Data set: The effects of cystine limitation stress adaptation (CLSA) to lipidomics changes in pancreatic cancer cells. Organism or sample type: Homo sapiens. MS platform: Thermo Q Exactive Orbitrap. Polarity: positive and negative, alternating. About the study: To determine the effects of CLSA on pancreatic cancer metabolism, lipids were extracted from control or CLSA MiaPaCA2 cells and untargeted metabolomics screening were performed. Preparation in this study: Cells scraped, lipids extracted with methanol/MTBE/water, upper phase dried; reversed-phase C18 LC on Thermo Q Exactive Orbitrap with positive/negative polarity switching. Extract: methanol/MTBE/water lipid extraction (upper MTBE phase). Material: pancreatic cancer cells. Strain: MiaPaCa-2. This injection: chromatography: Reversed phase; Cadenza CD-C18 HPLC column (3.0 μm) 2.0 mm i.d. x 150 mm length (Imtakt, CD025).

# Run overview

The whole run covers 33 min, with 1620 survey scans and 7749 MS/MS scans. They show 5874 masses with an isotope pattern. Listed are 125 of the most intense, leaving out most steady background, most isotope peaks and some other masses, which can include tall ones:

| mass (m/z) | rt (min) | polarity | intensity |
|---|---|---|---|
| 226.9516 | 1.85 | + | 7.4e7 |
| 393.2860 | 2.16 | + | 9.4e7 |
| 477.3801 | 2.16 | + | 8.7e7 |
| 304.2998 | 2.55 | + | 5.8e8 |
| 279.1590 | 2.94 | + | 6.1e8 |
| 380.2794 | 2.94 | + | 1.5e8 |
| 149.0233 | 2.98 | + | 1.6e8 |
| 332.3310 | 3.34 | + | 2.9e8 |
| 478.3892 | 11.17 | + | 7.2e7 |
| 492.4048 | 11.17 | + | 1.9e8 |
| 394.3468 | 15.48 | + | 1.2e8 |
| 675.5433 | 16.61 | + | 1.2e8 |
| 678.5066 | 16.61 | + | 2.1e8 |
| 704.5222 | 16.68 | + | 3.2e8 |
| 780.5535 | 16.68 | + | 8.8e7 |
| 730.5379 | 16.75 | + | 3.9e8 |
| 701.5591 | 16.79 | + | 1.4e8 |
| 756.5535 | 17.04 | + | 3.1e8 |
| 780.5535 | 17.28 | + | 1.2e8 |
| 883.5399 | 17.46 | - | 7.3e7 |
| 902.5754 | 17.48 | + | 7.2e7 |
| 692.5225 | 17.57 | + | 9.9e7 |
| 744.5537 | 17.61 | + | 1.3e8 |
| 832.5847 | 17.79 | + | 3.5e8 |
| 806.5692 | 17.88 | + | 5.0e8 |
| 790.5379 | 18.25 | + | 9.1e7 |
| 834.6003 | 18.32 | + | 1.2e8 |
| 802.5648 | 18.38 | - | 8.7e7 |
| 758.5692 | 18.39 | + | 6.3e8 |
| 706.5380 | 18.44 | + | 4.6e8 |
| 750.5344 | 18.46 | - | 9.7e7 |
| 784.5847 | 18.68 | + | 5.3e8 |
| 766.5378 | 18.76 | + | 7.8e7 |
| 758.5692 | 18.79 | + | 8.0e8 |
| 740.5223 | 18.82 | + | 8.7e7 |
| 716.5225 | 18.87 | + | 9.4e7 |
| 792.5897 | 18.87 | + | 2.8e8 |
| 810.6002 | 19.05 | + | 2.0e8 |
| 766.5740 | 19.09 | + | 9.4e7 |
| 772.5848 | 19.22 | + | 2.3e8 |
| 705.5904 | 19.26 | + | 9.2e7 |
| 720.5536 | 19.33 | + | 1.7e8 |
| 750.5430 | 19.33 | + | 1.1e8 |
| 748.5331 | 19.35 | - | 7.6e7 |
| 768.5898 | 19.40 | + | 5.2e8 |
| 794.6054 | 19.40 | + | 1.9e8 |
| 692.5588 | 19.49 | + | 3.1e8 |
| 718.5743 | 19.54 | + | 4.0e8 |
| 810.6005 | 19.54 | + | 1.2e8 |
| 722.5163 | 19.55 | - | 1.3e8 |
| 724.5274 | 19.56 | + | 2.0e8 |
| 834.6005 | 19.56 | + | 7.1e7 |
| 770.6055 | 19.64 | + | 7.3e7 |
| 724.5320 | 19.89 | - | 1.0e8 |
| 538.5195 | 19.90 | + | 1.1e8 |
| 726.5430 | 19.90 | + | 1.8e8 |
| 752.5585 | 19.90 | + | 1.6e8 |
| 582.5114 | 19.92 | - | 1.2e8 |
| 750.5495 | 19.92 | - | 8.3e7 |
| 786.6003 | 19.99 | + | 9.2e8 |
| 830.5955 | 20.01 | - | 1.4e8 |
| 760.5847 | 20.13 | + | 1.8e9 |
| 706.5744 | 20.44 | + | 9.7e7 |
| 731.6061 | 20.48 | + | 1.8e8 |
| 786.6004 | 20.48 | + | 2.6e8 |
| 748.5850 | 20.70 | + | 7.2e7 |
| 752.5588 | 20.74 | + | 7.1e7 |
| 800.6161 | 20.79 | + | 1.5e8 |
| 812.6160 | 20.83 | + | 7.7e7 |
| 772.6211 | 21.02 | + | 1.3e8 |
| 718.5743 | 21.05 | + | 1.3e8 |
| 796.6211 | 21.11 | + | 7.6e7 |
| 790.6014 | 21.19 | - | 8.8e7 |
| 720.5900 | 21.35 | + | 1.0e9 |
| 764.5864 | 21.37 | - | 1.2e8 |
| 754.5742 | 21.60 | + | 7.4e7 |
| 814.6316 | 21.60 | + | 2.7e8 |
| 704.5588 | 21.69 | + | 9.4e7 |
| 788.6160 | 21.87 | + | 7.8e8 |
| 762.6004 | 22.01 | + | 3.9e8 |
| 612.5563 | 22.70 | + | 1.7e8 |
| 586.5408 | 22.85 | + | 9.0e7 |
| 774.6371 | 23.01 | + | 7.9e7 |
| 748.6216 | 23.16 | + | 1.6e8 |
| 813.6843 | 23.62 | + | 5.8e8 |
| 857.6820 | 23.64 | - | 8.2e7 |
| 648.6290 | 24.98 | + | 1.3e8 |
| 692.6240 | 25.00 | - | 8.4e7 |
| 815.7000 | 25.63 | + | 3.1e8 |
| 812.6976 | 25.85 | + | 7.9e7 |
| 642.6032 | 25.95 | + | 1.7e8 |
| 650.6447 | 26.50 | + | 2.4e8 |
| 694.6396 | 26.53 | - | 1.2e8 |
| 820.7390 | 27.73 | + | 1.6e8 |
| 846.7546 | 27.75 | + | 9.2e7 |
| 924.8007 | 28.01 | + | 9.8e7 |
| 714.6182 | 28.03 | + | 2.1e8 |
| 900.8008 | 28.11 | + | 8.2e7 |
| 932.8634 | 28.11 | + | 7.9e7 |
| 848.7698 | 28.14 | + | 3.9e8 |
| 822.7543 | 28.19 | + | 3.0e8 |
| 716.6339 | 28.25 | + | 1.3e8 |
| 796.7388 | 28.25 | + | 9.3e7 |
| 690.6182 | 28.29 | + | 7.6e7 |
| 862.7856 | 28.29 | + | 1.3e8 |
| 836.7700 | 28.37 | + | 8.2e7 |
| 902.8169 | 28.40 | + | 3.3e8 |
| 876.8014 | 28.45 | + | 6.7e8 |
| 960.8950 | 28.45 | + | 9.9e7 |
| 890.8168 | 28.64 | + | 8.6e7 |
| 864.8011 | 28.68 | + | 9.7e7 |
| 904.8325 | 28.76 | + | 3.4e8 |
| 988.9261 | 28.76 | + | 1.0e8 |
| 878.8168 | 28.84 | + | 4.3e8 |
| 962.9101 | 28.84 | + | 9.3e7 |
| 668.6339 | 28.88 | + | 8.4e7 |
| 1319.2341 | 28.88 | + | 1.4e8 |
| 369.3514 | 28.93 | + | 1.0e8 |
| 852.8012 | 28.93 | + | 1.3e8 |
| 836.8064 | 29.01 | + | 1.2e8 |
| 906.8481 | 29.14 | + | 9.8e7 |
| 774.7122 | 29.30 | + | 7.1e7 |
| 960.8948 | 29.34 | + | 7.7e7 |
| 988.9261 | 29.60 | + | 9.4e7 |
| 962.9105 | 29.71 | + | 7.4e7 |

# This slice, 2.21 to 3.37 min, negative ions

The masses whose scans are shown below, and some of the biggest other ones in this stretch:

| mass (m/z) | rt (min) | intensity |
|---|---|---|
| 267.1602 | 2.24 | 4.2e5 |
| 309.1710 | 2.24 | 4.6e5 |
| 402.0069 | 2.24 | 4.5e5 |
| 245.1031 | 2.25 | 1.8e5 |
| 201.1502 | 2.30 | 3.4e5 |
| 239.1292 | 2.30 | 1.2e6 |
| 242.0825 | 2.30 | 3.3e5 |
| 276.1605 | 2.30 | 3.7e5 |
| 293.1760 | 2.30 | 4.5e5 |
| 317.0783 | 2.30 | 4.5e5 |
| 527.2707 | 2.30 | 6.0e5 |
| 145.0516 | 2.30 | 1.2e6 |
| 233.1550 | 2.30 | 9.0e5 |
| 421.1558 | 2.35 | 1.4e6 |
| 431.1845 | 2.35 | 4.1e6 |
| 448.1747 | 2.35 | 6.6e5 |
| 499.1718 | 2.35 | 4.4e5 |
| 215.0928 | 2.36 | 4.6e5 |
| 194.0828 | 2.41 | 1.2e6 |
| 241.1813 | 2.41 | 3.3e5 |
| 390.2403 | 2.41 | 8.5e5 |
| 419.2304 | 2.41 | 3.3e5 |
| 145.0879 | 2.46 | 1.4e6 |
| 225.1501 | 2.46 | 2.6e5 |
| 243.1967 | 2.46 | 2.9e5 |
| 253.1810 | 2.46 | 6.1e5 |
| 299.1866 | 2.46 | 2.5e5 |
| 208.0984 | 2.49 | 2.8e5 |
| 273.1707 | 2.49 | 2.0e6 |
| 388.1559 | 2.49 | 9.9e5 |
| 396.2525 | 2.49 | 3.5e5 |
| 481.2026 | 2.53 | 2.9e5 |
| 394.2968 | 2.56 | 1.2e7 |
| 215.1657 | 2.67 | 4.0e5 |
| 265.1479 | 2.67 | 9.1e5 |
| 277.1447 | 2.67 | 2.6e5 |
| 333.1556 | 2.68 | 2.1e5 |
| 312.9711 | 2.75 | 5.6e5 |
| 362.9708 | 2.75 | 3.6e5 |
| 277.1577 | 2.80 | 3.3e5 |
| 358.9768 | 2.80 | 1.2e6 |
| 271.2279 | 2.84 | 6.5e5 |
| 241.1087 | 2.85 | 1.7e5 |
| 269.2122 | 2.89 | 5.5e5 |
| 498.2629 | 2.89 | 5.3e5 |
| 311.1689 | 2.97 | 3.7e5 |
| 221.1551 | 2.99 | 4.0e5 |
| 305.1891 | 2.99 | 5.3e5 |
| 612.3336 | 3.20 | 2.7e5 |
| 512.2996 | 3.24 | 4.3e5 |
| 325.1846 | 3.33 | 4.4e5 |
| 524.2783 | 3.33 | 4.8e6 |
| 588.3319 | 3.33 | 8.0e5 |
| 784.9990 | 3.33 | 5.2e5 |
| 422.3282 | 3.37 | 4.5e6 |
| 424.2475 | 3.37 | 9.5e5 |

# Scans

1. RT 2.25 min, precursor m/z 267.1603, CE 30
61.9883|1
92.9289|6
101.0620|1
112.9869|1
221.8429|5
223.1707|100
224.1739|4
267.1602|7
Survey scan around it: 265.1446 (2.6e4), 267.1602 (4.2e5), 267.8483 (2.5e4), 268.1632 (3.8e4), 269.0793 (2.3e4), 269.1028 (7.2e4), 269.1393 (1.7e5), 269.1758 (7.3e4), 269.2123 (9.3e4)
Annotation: Best ion formula, uncertain: C15H23O4-. (p = 0.68).
Peak formulas, by exact mass:
  223.1707 C14H23O2- loss of CO2
  267.1602 C15H23O4- precursor

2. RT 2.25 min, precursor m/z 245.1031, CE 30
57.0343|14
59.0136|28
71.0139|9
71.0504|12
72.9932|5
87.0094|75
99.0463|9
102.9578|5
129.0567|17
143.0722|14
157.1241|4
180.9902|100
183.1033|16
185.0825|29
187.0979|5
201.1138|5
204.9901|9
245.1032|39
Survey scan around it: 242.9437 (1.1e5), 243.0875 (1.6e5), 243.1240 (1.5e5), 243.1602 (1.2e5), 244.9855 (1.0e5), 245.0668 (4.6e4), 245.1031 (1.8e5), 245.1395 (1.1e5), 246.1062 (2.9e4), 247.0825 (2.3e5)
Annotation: Ion formula C11H17O6-; adduct and structure open. (p = 1.00) The spectrum may be mixed.
Peak formulas, by exact mass:
  57.0343 C3H5O-
  59.0136 C2H3O2-
  71.0139 C3H3O2-
  71.0504 C4H7O-
  72.9932 C2HO3-
  87.0094 C3H3O3-
  129.0567 C6H9O3-
  143.0722 C7H11O3-
  157.1241 C9H17O2- loss of C2O4
  183.1033 C10H15O3- loss of CH2O3
  185.0825 C9H13O4- loss of C2H4O2
  187.0979 C9H15O4- loss of C2H2O2
  201.1138 C10H17O4- loss of CO2
  245.1032 C11H17O6- precursor

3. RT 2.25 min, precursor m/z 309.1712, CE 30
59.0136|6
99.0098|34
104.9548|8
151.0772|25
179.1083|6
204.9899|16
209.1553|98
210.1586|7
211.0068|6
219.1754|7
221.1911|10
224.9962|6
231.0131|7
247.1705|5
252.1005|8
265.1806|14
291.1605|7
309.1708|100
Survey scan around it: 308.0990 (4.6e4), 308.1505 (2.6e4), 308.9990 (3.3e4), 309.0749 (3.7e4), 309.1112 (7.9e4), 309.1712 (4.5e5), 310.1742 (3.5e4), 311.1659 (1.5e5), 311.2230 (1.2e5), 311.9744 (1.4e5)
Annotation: Ion formula C17H25O5-; adduct and structure open. (p = 0.96).
Peak formulas, by exact mass:
  59.0136 C2H3O2-
  99.0098 C4H3O3-
  151.0772 C9H11O2-
  179.1083 C11H15O2-
  209.1553 C13H21O2-
  219.1754 C15H23O- loss of C2H2O4
  221.1911 C15H25O- loss of C2O4
  247.1705 C16H23O2- loss of CH2O3
  265.1806 C16H25O3- loss of CO2
  291.1605 C17H23O4- loss of H2O
  309.1708 C17H25O5- precursor

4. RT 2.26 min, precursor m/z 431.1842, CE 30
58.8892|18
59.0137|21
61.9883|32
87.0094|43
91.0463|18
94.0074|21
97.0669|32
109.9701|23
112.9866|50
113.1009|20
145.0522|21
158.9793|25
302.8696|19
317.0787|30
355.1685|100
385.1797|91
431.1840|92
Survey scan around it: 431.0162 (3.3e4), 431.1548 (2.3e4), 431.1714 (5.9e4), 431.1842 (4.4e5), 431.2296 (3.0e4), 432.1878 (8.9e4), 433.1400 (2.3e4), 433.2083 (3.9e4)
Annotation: Precursor loses CH2O2 to 385.1797. By mass alone: 145.0522 C7H5N4-, 87.0094 C3H3O3-, 59.0137 C2H3O2-.

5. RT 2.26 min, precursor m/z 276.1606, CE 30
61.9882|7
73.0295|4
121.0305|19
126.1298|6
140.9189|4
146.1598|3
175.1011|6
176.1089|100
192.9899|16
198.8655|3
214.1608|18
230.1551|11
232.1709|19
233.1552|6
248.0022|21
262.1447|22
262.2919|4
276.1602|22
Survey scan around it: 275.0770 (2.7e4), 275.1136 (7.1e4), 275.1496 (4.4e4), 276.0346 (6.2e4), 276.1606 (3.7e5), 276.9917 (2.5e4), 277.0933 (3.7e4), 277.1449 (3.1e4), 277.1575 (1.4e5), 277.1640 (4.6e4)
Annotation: Best ion formula, uncertain: C16H22NO3-. (p = 0.59).
Peak formulas, by exact mass:
  121.0305 C7H5O2-
  126.1298 C8H16N-
  176.1089 C11H14NO-
  214.1608 C15H20N- loss of CH2O3
  230.1551 C15H20NO- loss of CH2O2
  232.1709 C15H22NO- loss of CO2
  233.1552 C15H21O2- loss of HNCO
  262.1447 C15H20NO3- loss of CH2
  276.1602 C16H22NO3- precursor

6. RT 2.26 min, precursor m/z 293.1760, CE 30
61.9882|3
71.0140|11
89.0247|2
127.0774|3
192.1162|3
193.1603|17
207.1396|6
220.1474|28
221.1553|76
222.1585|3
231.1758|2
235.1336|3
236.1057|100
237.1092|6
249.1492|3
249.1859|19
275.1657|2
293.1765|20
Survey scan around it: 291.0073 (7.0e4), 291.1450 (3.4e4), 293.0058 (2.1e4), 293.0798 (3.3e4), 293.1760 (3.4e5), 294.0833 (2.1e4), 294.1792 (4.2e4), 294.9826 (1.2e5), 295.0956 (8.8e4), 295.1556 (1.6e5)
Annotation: [M-H]- of 6-Gingerol (C17H26O4); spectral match. CCCCCC(O)CC(=O)CCc1ccc(O)c(OC)c1.
Peak formulas, by exact mass:
  71.0140 C3H3O2-
  127.0774 C7H11O2-
  193.1603 C13H21O-
  207.1396 C13H19O2- loss of C4H6O2
  220.1474 C14H20O2-•
  221.1553 C14H21O2- loss of C3H4O2
  235.1336 C14H19O3- loss of C3H6O
  236.1057 C13H16O4-•
  293.1765 C17H25O4- precursor

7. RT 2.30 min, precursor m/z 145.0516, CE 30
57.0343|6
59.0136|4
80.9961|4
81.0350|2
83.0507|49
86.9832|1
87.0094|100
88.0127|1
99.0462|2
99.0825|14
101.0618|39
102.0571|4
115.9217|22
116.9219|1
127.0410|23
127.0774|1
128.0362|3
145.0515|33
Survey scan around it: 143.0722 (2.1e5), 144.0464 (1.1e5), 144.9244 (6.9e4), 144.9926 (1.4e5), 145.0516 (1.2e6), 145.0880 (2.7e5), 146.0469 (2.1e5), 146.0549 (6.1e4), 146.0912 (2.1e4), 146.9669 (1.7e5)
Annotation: Best ion formula, uncertain: C6H9O4-. (p = 0.90).
Peak formulas, by exact mass:
  57.0343 C3H5O- loss of C3H4O3
  59.0136 C2H3O2- loss of C4H6O2
  83.0507 C5H7O- loss of CH2O3
  87.0094 C3H3O3- loss of C3H6O
  101.0618 C5H9O2- loss of CO2
  127.0410 C6H7O3- loss of H2O
  145.0515 C6H9O4- precursor

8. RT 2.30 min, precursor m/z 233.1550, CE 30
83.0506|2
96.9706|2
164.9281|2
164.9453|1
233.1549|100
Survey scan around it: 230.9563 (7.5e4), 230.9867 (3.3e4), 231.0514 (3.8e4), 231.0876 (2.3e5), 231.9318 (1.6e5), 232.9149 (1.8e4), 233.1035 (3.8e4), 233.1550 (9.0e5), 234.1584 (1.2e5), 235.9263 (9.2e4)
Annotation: Best ion formula, uncertain: C15H21O2-.

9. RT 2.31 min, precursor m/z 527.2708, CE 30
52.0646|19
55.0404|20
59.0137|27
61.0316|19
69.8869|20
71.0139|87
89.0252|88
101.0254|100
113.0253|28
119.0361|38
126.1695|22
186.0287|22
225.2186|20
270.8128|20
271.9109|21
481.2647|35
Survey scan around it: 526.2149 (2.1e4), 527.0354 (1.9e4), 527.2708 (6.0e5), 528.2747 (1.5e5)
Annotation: Precursor loses CH2O2 to 481.2647. By mass alone: 89.0252 C3H5O3-, 71.0139 C3H3O2-, 59.0137 C2H3O2-. Often a marker: 89.0252 (lactate); isomers are possible.

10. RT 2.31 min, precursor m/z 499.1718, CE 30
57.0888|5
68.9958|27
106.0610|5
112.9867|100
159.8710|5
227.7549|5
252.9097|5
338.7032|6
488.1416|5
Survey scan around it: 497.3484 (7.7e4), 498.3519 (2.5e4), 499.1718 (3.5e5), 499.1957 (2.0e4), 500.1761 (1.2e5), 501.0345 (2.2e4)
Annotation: Tentative formulas, best first: C32H26F3S-, score 0.18.

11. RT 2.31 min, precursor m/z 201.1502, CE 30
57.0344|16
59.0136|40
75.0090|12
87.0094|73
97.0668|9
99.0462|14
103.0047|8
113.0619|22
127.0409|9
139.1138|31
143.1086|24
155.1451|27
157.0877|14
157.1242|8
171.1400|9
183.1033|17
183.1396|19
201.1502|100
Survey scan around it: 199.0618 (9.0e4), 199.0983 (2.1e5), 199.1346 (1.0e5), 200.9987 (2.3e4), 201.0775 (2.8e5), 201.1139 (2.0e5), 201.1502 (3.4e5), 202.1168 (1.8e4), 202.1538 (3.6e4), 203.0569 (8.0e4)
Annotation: Best ion formula, uncertain: C11H21O3-. (p = 0.89) The spectrum may be mixed.
Peak formulas, by exact mass:
  57.0344 C3H5O-
  59.0136 C2H3O2-
  75.0090 C2H3O3-
  87.0094 C3H3O3-
  97.0668 C6H9O-
  113.0619 C6H9O2- loss of C5H12O
  139.1138 C9H15O- loss of C2H6O2
  143.1086 C8H15O2- loss of C3H6O
  155.1451 C10H19O- loss of CH2O2
  157.0877 C8H13O3- loss of C3H8
  157.1242 C9H17O2- loss of C2H4O
  171.1400 C10H19O2- loss of CH2O
  183.1396 C11H19O2- loss of H2O
  201.1502 C11H21O3- precursor

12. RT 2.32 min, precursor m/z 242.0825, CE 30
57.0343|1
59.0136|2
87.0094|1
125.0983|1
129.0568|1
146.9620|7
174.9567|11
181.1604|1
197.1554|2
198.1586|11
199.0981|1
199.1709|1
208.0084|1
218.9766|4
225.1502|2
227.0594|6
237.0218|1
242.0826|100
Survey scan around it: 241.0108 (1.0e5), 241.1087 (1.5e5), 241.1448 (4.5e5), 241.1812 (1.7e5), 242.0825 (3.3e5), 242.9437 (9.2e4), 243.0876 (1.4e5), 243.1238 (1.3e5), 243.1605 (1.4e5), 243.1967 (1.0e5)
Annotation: By mass alone: 59.0136 C2H3O2-, 57.0343 C3H5O-.

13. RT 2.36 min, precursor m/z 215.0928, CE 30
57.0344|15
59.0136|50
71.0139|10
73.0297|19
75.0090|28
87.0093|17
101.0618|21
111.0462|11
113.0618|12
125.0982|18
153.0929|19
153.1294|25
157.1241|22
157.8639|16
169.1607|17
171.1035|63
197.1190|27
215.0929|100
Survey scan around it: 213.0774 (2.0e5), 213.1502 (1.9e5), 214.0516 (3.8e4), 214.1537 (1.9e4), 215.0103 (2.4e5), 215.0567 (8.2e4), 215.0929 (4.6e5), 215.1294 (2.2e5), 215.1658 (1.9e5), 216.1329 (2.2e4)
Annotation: Best ion formula, uncertain: C10H15O5-. (p = 0.84) The spectrum may be mixed.
Peak formulas, by exact mass:
  57.0344 C3H5O-
  59.0136 C2H3O2-
  71.0139 C3H3O2-
  73.0297 C3H5O2-
  75.0090 C2H3O3-
  87.0093 C3H3O3-
  101.0618 C5H9O2-
  111.0462 C6H7O2-
  113.0618 C6H9O2-
  125.0982 C8H13O- loss of C2H2O4
  153.0929 C9H13O2- loss of CH2O3
  171.1035 C9H15O3- loss of CO2
  215.0929 C10H15O5- precursor

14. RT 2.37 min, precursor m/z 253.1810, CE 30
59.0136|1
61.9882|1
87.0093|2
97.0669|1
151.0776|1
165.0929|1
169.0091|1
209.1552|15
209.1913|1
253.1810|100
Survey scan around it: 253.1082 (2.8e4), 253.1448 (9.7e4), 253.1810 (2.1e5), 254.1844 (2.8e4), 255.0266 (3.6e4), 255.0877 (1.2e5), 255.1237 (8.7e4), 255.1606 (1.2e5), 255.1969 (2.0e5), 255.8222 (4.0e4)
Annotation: Ion formula C15H25O3-; adduct and structure open. (p = 1.00).
Peak formulas, by exact mass:
  59.0136 C2H3O2-
  87.0093 C3H3O3-
  97.0669 C6H9O-
  165.0929 C10H13O2- loss of C5H12O
  209.1552 C13H21O2- loss of C2H4O
  209.1913 C14H25O- loss of CO2
  253.1810 C15H25O3- precursor

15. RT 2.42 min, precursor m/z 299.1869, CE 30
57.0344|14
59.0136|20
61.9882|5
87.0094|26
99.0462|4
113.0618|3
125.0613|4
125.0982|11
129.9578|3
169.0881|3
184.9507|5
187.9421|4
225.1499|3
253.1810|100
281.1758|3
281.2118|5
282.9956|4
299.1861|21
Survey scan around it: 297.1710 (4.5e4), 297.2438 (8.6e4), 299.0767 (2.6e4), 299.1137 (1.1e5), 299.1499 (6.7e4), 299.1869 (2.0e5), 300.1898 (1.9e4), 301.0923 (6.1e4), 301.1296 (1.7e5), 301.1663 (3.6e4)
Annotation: Ion formula C16H27O5-; adduct and structure open. (p = 0.99).
Peak formulas, by exact mass:
  57.0344 C3H5O-
  59.0136 C2H3O2-
  87.0094 C3H3O3-
  125.0613 C7H9O2-
  125.0982 C8H13O-
  253.1810 C15H25O3- loss of CH2O2
  299.1861 C16H27O5- precursor

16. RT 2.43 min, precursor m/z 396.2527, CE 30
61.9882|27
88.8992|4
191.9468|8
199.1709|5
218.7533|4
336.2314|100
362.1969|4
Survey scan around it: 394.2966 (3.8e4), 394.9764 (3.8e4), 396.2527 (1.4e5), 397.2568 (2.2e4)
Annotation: Best ion formula, uncertain: C18H39NO6P-. (p = 0.71).
Peak formulas, by exact mass:
  199.1709 C12H23O2-
  336.2314 C16H35NO4P- loss of C2H4O2

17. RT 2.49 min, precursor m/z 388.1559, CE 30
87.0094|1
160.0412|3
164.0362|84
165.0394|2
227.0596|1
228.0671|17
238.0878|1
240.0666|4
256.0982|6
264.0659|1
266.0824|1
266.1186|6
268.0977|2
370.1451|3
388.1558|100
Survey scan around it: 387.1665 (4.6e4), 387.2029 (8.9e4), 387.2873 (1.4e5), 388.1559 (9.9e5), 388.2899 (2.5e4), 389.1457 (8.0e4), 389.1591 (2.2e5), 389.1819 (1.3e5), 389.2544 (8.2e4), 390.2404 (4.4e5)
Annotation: Likely formula C24H23NO4 ([M-H]-, ion C24H22NO4-). (p = 0.83).
Peak formulas, by exact mass:
  164.0362 C8H6NO3-
  228.0671 C13H10NO3-
  240.0666 C14H10NO3-
  256.0982 C15H14NO3-
  266.1186 C17H16NO2-
  370.1451 C24H20NO3- loss of H2O
  388.1558 C24H22NO4- precursor

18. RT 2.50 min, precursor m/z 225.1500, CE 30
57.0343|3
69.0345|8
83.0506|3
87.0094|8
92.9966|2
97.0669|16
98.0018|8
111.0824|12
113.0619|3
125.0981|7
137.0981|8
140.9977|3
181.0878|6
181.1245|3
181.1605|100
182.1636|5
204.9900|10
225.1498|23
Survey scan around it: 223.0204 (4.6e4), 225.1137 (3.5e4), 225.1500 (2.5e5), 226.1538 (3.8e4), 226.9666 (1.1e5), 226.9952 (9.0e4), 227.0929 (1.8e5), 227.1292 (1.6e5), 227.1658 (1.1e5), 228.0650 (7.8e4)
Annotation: Tentative formulas, best first: C13H21O3-, score 0.78. The first would be C13H22O3 as [M-H]-. Under C13H21O3-: fragments: 181.1605 C12H21O-, 181.0878 C10H13O3-, 137.0981 C9H13O-, 125.0981 C8H13O-, 111.0824 C7H11O-, 97.0669 C6H9O-, 87.0094 C3H3O3-, 69.0345 C4H5O-. Precursor loses CO2 to 181.1605.

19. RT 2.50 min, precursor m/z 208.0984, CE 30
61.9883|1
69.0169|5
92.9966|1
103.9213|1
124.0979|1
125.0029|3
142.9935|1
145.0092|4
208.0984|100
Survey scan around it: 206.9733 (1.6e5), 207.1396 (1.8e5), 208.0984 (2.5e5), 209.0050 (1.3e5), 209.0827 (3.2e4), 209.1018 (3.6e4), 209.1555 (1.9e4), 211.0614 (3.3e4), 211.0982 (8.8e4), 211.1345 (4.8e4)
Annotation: Best ion formula, uncertain: C11H14NO3-.

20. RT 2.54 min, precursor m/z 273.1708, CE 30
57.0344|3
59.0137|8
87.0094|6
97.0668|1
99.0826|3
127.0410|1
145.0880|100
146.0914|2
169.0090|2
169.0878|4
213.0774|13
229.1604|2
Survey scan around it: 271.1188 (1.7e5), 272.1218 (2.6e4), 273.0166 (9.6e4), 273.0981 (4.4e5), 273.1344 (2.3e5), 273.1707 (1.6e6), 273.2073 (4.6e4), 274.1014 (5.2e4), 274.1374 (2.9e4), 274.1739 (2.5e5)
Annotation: Best ion formula, uncertain: C14H25O5-. The call may need more than this one scan. (p = 0.71).
Peak formulas, by exact mass:
  59.0137 C2H3O2-
  87.0094 C3H3O3-
  145.0880 C7H13O3-

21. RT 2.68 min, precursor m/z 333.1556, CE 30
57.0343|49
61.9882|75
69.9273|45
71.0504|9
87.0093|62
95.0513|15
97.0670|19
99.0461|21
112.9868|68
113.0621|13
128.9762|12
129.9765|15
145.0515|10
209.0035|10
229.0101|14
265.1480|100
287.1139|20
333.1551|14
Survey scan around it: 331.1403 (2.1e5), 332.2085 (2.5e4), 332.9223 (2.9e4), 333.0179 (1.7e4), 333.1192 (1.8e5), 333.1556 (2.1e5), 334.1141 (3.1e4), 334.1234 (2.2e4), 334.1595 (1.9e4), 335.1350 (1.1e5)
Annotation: By mass alone: 87.0093 C3H3O3-, 71.0504 C4H7O-, 57.0343 C3H5O-. The spectrum may be mixed.

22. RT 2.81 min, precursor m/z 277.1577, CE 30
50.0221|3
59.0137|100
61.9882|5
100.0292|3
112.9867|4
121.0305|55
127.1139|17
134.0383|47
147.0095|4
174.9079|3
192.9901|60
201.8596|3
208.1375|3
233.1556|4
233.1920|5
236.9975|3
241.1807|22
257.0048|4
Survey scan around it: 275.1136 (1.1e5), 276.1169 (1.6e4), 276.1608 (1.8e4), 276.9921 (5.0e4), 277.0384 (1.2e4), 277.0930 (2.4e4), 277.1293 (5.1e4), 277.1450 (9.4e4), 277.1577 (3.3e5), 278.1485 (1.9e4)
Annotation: Precursor loses HCl to 241.1807. By mass alone: 59.0137 C2H3O2-.

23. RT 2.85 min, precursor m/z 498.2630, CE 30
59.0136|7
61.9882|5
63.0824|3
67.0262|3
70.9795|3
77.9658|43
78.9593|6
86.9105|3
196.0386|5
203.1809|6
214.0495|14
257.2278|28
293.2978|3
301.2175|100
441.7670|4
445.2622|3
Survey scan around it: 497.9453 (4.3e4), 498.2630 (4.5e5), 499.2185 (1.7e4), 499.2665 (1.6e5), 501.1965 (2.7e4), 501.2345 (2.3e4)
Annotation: [M-H]- of LPE 20:5, C25H42NO7P (rule-based lipid annotation).
Peak formulas, by exact mass:
  59.0136 C2H3O2-
  78.9593 O3P-
  196.0386 C5H11NO5P-
  203.1809 C15H23-
  214.0495 C5H13NO6P-
  257.2278 C19H29-
  301.2175 C20H29O2-

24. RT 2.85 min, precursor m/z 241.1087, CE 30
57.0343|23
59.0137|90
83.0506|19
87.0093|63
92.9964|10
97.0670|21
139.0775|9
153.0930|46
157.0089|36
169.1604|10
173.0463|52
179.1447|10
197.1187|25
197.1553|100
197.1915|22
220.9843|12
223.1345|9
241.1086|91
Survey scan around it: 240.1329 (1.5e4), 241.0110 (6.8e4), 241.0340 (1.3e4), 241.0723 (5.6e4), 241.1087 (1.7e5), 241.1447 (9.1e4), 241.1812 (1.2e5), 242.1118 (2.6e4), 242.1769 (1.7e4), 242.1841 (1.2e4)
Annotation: Best ion formula, uncertain: C12H17O5-. Another ion of the same compound would help confirm this. (p = 0.60) The spectrum may be mixed.
Peak formulas, by exact mass:
  57.0343 C3H5O-
  59.0137 C2H3O2-
  83.0506 C5H7O-
  87.0093 C3H3O3-
  139.0775 C8H11O2-
  153.0930 C9H13O2- loss of C3H4O3
  173.0463 C7H9O5- loss of C5H8
  197.1187 C11H17O3- loss of CO2
  241.1086 C12H17O5- precursor

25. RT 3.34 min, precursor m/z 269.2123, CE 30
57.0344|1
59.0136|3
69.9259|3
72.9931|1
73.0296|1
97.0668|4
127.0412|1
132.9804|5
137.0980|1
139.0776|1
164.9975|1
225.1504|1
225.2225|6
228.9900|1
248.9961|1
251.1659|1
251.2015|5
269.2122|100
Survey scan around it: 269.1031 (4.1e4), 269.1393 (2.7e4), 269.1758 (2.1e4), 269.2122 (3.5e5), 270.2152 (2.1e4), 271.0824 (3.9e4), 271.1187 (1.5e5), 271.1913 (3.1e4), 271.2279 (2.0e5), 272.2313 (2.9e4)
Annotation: Best ion formula, uncertain: C16H29O3-. (p = 0.82).
Peak formulas, by exact mass:
  57.0344 C3H5O-
  59.0136 C2H3O2-
  72.9931 C2HO3-
  73.0296 C3H5O2-
  97.0668 C6H9O-
  137.0980 C9H13O-
  225.1504 C13H21O3- loss of C3H8
  225.2225 C15H29O- loss of CO2
  251.2015 C16H27O2- loss of H2O
  269.2122 C16H29O3- precursor

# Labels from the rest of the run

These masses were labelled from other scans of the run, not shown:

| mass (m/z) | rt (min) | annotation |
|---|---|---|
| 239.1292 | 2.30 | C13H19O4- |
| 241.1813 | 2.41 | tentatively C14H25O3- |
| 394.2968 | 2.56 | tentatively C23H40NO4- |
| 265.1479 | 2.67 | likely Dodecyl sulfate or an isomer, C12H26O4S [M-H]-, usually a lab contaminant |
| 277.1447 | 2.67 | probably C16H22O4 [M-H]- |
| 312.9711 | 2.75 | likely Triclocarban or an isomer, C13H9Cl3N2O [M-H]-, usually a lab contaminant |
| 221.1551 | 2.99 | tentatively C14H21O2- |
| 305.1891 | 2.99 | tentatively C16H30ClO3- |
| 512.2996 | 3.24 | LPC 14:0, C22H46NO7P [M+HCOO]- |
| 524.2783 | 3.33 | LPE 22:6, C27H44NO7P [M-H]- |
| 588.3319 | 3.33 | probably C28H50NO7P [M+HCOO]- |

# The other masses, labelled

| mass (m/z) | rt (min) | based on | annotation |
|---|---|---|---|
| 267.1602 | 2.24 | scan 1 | tentatively C15H23O4- |
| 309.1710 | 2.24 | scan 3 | C17H25O5- |
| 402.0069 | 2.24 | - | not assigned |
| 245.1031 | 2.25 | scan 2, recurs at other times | C11H17O6- (the spectrum may be mixed) (perhaps background, or a peak's tail) |
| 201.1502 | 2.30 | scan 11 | tentatively C11H21O3- (the spectrum may be mixed) |
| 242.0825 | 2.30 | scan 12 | not assigned |
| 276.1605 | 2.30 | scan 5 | tentatively C16H22NO3- |
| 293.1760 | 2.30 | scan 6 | putatively 6-Gingerol, C17H26O4 [M-H]- |
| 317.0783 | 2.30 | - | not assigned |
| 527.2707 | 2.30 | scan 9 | not assigned |
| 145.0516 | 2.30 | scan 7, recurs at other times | tentatively C6H9O4- (perhaps background, or a peak's tail) |
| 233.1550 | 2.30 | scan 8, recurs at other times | tentatively C15H21O2- (perhaps background, or a peak's tail) |
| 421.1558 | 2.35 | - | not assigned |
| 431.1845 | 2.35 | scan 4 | not assigned |
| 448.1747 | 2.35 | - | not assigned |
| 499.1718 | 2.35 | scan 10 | not assigned |
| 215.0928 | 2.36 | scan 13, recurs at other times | tentatively C10H15O5- (the spectrum may be mixed) (perhaps background, or a peak's tail) |
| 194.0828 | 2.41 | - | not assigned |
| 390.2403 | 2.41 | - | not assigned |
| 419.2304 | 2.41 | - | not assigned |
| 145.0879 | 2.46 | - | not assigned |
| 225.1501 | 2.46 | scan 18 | not assigned |
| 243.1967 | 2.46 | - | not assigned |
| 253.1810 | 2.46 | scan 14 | C15H25O3- |
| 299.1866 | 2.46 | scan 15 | C16H27O5- |
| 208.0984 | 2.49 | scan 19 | tentatively C11H14NO3- |
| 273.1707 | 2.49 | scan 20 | tentatively C14H25O5- |
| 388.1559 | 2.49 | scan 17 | probably C24H23NO4 [M-H]- |
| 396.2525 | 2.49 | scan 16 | tentatively C18H39NO6P- |
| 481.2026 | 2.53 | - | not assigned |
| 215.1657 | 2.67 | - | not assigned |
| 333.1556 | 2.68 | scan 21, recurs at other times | not assigned (perhaps background, or a peak's tail) |
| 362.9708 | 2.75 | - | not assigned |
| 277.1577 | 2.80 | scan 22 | not assigned |
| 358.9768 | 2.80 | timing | probably [M+HCOO]- of the molecule that gives 312.9711 (likely Triclocarban or an isomer), usually a lab contaminant |
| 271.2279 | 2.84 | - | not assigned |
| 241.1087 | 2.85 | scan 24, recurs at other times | tentatively C12H17O5- (the spectrum may be mixed) (perhaps background, or a peak's tail) |
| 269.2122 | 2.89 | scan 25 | tentatively C16H29O3- |
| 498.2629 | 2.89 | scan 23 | LPE 20:5, C25H42NO7P [M-H]- |
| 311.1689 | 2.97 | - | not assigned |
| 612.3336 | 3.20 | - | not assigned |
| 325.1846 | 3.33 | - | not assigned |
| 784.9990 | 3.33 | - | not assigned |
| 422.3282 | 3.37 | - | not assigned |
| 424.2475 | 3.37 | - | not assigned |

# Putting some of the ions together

- At 2.75 min, 2 masses probably come from one molecule, likely Triclocarban or an isomer (C13H9Cl3N2O), usually a lab contaminant: 312.9711 [M-H]- and 358.9768 [M+HCOO]-.